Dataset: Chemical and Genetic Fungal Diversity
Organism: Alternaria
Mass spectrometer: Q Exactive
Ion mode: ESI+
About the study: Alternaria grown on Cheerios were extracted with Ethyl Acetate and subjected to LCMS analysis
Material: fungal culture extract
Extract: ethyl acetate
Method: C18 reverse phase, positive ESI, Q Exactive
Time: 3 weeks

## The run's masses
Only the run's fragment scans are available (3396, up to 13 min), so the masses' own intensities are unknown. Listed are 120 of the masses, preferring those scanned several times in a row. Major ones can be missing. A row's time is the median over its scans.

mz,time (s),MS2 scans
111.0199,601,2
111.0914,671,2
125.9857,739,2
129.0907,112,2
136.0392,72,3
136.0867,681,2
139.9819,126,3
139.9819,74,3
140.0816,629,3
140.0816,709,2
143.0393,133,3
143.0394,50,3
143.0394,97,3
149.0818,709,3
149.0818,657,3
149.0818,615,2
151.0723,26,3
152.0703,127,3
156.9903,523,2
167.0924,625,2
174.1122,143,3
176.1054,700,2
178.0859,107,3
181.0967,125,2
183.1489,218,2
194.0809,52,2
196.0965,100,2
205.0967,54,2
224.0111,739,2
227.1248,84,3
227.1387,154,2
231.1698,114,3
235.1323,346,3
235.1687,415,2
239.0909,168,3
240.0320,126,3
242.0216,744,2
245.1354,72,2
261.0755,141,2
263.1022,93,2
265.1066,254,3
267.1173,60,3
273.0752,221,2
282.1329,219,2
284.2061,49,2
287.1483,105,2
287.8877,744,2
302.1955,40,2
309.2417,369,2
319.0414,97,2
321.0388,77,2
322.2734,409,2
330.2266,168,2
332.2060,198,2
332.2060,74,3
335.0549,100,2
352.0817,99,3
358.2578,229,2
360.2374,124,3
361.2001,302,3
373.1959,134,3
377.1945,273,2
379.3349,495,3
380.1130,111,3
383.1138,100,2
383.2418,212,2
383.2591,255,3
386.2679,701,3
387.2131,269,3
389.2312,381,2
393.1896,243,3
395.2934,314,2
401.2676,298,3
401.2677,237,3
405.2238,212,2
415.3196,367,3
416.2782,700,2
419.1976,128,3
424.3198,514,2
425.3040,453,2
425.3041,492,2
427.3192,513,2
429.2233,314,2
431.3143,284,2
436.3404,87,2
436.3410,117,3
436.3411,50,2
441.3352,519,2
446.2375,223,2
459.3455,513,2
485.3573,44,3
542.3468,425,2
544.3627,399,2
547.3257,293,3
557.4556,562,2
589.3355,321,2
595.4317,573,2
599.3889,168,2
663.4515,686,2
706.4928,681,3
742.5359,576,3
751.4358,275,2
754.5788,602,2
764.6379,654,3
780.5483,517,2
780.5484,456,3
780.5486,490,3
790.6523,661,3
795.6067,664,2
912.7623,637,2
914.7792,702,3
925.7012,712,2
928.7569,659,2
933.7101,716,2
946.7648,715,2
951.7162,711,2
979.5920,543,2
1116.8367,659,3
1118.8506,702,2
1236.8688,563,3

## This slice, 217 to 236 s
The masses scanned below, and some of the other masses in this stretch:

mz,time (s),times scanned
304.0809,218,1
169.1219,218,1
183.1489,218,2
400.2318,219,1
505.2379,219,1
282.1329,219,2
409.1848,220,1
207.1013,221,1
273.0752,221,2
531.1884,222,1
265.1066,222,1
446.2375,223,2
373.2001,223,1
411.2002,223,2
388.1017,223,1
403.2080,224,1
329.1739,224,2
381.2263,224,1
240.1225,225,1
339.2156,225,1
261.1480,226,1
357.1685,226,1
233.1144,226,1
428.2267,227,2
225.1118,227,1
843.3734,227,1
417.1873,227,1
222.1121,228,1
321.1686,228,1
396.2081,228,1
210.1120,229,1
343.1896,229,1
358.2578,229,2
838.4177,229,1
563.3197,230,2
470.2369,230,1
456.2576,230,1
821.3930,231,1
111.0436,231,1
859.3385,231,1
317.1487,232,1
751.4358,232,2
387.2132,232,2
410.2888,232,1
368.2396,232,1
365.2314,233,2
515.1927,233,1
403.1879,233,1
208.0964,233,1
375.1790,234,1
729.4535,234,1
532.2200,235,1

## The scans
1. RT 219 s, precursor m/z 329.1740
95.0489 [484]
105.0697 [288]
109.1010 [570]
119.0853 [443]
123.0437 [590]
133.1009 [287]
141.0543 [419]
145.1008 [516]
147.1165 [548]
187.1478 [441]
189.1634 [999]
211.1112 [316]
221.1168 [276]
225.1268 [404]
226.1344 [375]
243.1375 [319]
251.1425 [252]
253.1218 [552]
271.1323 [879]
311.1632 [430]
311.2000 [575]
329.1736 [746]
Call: The ion is C20H25O4+.

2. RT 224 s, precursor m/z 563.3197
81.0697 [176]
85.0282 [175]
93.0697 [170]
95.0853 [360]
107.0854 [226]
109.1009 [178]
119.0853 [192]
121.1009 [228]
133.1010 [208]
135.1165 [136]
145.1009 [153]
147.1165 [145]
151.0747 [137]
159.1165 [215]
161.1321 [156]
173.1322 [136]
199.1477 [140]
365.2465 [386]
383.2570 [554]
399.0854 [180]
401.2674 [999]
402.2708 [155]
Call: Ion C31H47O9+, likely [M+H]+ of C31H46O9; structure open.

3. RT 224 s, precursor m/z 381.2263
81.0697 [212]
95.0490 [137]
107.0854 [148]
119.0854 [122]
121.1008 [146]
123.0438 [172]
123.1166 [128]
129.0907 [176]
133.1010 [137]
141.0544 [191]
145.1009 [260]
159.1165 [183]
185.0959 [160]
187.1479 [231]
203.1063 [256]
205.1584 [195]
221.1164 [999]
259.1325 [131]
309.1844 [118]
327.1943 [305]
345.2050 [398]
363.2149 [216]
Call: Fragments: 345.2050 C21H29O4+, 327.1943 C21H27O3+, 221.1164 C13H17O3+. The ion is C21H33O6+.

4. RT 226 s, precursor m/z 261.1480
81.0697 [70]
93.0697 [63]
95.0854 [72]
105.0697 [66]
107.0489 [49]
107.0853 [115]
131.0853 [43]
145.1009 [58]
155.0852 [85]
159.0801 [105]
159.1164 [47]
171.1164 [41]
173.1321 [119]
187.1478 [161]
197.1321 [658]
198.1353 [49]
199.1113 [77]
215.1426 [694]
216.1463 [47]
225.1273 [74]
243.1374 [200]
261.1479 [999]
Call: Fragments: 243.1374 C16H19O2+, 215.1426 C15H19O+, 197.1321 C15H17+, 187.1478 C14H19+, 173.1321 C13H17+, 107.0853 C8H11+. Ion C16H21O3+, likely [M+H]+ of C16H20O3; structure open.

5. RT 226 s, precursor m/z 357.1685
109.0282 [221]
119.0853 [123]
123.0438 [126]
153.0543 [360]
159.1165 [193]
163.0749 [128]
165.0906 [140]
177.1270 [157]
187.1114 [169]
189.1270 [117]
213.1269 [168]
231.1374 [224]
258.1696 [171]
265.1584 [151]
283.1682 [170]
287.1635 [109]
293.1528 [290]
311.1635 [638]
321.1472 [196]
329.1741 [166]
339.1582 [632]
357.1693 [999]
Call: Peaks explained: 339.1582 C21H23O4+, 311.1635 C20H23O3+, 153.0543 C8H9O3+. The ion is C21H25O5+.

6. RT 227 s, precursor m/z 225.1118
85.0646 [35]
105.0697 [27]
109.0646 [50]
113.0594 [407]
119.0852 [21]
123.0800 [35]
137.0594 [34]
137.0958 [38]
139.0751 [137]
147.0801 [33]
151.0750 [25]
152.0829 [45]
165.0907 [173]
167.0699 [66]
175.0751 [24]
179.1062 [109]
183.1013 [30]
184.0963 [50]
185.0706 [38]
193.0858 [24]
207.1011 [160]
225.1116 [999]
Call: The ion is C12H17O4+.

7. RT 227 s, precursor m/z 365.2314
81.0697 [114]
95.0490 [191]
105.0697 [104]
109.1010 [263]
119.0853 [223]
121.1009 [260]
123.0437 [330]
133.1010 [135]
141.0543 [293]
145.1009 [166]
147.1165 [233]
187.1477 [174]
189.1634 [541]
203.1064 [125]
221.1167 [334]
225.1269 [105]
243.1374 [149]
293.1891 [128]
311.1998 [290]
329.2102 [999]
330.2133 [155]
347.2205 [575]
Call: The ion is C21H33O5+.

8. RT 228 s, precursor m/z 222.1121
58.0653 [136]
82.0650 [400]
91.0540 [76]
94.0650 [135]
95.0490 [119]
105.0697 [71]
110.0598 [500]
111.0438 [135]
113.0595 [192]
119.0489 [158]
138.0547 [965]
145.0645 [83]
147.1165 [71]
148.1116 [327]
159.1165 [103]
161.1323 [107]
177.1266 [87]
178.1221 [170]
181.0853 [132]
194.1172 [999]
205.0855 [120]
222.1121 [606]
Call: The ion is C12H16NO3+. Possibly formed in the source.

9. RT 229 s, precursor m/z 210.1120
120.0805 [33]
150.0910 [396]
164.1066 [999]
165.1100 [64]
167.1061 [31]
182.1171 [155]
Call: The ion is C11H16NO3+.

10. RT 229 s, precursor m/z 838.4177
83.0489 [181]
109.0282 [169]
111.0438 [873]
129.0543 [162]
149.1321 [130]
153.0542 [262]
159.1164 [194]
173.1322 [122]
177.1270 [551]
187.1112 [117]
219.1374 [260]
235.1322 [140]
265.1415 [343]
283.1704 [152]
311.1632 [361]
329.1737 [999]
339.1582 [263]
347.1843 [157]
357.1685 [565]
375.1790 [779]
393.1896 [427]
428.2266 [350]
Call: Fragments with one fitting formula: 159.1164 C12H15+, 153.0542 C8H9O3+, 111.0438 C6H7O2+, 109.0282 C6H5O2+, 83.0489 C5H7O+.

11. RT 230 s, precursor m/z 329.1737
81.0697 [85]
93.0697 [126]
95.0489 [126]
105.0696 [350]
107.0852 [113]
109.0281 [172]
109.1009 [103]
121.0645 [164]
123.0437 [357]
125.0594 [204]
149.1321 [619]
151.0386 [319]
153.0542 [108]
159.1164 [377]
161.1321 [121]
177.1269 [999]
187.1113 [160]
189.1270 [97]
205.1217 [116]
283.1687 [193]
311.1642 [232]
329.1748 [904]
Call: Assigned ions: 177.1269 C12H17O+, 149.1321 C11H17+. The ion is C20H25O4+.

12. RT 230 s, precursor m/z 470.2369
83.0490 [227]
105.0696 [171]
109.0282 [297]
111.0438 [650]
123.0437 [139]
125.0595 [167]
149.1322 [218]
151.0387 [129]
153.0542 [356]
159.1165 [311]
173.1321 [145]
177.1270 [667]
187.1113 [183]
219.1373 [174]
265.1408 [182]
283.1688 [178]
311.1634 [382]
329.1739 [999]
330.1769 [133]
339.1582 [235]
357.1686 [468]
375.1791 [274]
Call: Fragments: 357.1686 C21H25O5+, 329.1739 C20H25O4+, 311.1634 C20H23O3+, 177.1270 C12H17O+, 153.0542 C8H9O3+, 111.0438 C6H7O2+. Ion formula probably C23H36NO9+.

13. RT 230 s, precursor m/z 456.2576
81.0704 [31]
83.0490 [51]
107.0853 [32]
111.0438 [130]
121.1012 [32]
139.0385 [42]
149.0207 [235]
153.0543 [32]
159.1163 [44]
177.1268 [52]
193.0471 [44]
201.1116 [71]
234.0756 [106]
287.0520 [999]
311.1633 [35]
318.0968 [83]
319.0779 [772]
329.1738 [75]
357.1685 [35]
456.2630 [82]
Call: Fragments with one fitting formula: 111.0438 C6H7O2+, 83.0490 C5H7O+.

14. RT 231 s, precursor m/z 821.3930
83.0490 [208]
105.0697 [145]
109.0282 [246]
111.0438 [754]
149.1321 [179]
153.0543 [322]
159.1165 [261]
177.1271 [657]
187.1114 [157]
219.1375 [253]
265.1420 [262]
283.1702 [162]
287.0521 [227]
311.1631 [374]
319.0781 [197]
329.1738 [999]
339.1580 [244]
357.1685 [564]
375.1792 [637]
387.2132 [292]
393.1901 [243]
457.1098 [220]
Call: Fragments: 375.1792 C21H27O6+, 357.1685 C21H25O5+, 329.1738 C20H25O4+, 311.1631 C20H23O3+, 177.1271 C12H17O+, 111.0438 C6H7O2+. Ion formula probably C42H61O16+.

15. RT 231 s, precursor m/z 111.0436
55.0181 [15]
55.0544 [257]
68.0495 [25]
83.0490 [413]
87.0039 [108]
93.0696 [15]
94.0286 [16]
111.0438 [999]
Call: The ion is C6H7O2+.
Ranked candidates: 4-hydroxy-3-methoxycyclopent-2-en-1-one, COC1=CC(=O)CC1O as [M+H-H2O]+: 0.20 | Hydroquinone, Oc1ccc(O)cc1 as [M+H]+: 0.07 | none of these: 0.73

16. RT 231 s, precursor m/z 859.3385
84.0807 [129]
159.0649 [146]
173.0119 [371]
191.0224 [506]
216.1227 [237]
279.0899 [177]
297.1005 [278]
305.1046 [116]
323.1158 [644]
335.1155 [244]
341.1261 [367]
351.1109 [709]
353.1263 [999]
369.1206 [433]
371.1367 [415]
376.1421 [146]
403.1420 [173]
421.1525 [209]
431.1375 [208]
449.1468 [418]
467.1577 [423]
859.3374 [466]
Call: Fragments with one fitting formula: 159.0649 C7H11O4+, 84.0807 C5H10N+.

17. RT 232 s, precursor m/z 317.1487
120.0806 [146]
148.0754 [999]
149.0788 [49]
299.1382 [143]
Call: Assigned product ions: 299.1382 C17H19N2O3+, 148.0754 C9H10NO+, 120.0806 C8H10N+. Ion formula probably C17H21N2O4+.

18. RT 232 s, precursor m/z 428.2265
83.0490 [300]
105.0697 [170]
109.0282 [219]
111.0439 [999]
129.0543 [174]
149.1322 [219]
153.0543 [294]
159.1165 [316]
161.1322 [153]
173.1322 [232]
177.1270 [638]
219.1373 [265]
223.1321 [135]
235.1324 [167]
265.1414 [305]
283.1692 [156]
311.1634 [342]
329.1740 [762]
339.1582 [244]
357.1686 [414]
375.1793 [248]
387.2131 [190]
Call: Ion C21H34NO8+, likely [M+NH4]+ of C21H30O8; structure open.

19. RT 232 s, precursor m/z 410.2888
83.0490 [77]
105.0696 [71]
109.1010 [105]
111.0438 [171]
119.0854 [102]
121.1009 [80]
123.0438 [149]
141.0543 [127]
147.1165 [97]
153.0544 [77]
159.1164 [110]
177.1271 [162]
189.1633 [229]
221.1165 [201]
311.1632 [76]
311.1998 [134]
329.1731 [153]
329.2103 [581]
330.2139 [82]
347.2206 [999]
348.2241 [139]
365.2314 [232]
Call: Ion C23H40NO5+, likely [M+NH4]+ of C23H36O5; structure open. Likely class: Prenol lipids.

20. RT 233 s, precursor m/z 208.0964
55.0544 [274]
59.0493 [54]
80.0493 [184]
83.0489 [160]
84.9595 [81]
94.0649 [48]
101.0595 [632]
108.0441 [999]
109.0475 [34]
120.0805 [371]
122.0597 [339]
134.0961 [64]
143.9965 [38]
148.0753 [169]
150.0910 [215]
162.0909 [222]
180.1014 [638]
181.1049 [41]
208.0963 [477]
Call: The ion is C11H14NO3+.
Ranked candidates: 5-[2-formyl-5-(hydroxymethyl)pyrrol-1-yl]pentanoic acid, O=Cc1ccc(CO)n1CCCCC(=O)O as [M+H-H2O]+ (in silico): 0.06 | CC(C)C1C(=O)OCc2ccc(C=O)n21 as [M+H]+: 0.06 | CC(CC(=O)O)Cn1c(C=O)ccc1CO as [M+H-H2O]+ (in silico): 0.03 | none of these: 0.85

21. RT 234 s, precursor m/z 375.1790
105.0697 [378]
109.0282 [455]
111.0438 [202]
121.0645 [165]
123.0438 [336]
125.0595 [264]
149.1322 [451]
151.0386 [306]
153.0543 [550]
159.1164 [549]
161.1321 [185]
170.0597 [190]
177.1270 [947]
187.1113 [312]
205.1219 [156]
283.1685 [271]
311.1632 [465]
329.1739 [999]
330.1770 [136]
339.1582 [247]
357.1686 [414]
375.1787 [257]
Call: The ion is C21H27O6+.

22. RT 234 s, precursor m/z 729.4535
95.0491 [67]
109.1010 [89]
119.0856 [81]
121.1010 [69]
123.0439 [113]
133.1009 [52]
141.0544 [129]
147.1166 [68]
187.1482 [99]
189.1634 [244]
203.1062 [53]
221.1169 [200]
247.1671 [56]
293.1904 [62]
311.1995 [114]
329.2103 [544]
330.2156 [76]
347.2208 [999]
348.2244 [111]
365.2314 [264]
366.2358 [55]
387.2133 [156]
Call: Tentative formulas, best first: C40H66NaO10+, score 0.17. Fragments with one fitting formula: 147.1166 C11H15+, 141.0544 C7H9O3+, 123.0439 C7H7O2+, 119.0856 C9H11+, 109.1010 C8H13+.

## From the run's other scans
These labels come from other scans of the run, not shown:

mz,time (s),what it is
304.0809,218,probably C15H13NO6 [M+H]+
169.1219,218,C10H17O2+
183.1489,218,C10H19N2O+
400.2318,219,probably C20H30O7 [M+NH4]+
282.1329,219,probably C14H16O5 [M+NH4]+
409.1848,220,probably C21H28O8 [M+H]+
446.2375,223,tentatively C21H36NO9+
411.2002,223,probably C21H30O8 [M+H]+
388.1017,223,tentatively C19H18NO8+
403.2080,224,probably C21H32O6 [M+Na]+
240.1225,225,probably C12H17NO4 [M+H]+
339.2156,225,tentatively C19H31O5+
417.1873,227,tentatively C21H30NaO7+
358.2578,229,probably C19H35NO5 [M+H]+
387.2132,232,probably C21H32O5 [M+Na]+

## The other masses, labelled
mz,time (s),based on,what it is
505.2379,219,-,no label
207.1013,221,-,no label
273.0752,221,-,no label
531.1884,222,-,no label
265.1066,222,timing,probably [M+H]+ of the molecule that gives 282.1329 (C14H16O5)
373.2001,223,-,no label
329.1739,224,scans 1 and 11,C20H25O4+
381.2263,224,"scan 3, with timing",probably [M+H]+ of the molecule that gives 403.2080 (C21H32O6)
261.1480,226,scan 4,probably C16H20O3 [M+H]+
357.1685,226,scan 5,C21H25O5+
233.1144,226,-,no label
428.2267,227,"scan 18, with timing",probably [M+NH4]+ of the molecule that gives 411.2002 (C21H30O8)
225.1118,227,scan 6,C12H17O4+
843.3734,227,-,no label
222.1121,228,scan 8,C12H16NO3+
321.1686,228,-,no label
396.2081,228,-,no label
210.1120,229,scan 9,C11H16NO3+
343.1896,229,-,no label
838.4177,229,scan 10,no label
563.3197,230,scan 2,probably C31H46O9 [M+H]+
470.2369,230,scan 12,tentatively C23H36NO9+
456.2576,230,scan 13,no label
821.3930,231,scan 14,tentatively C42H61O16+
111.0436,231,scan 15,C6H7O2+
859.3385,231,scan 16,no label
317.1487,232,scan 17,tentatively C17H21N2O4+
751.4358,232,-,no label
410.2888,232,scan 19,probably C23H36O5 [M+NH4]+
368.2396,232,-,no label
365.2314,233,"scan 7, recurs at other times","C21H33O5+ (perhaps background, or a peak's tail)"
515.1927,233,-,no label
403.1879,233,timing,probably [M+K]+ of the molecule that gives 387.2132 (C21H32O5)
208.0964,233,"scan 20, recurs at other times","C11H14NO3+ (perhaps background, or a peak's tail)"
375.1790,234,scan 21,C21H27O6+
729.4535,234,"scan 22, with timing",probably [2M+H]+ of the molecule that gives 387.2132 (C21H32O5)
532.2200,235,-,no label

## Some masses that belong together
- At 219 s, 2 masses probably come from one molecule, C14H16O5: 282.1329 [M+NH4]+ and 265.1066 [M+H]+.
- At 223 s, 2 masses probably come from one molecule, C21H30O8: 411.2002 [M+H]+ and 428.2267 [M+NH4]+.
- At 224 s, 2 masses probably come from one molecule, C21H32O6: 403.2080 [M+Na]+ and 381.2263 [M+H]+.
- At 232 s, 3 masses probably come from one molecule, C21H32O5: 387.2132 [M+Na]+, 403.1879 [M+K]+ and 729.4535 [2M+H]+.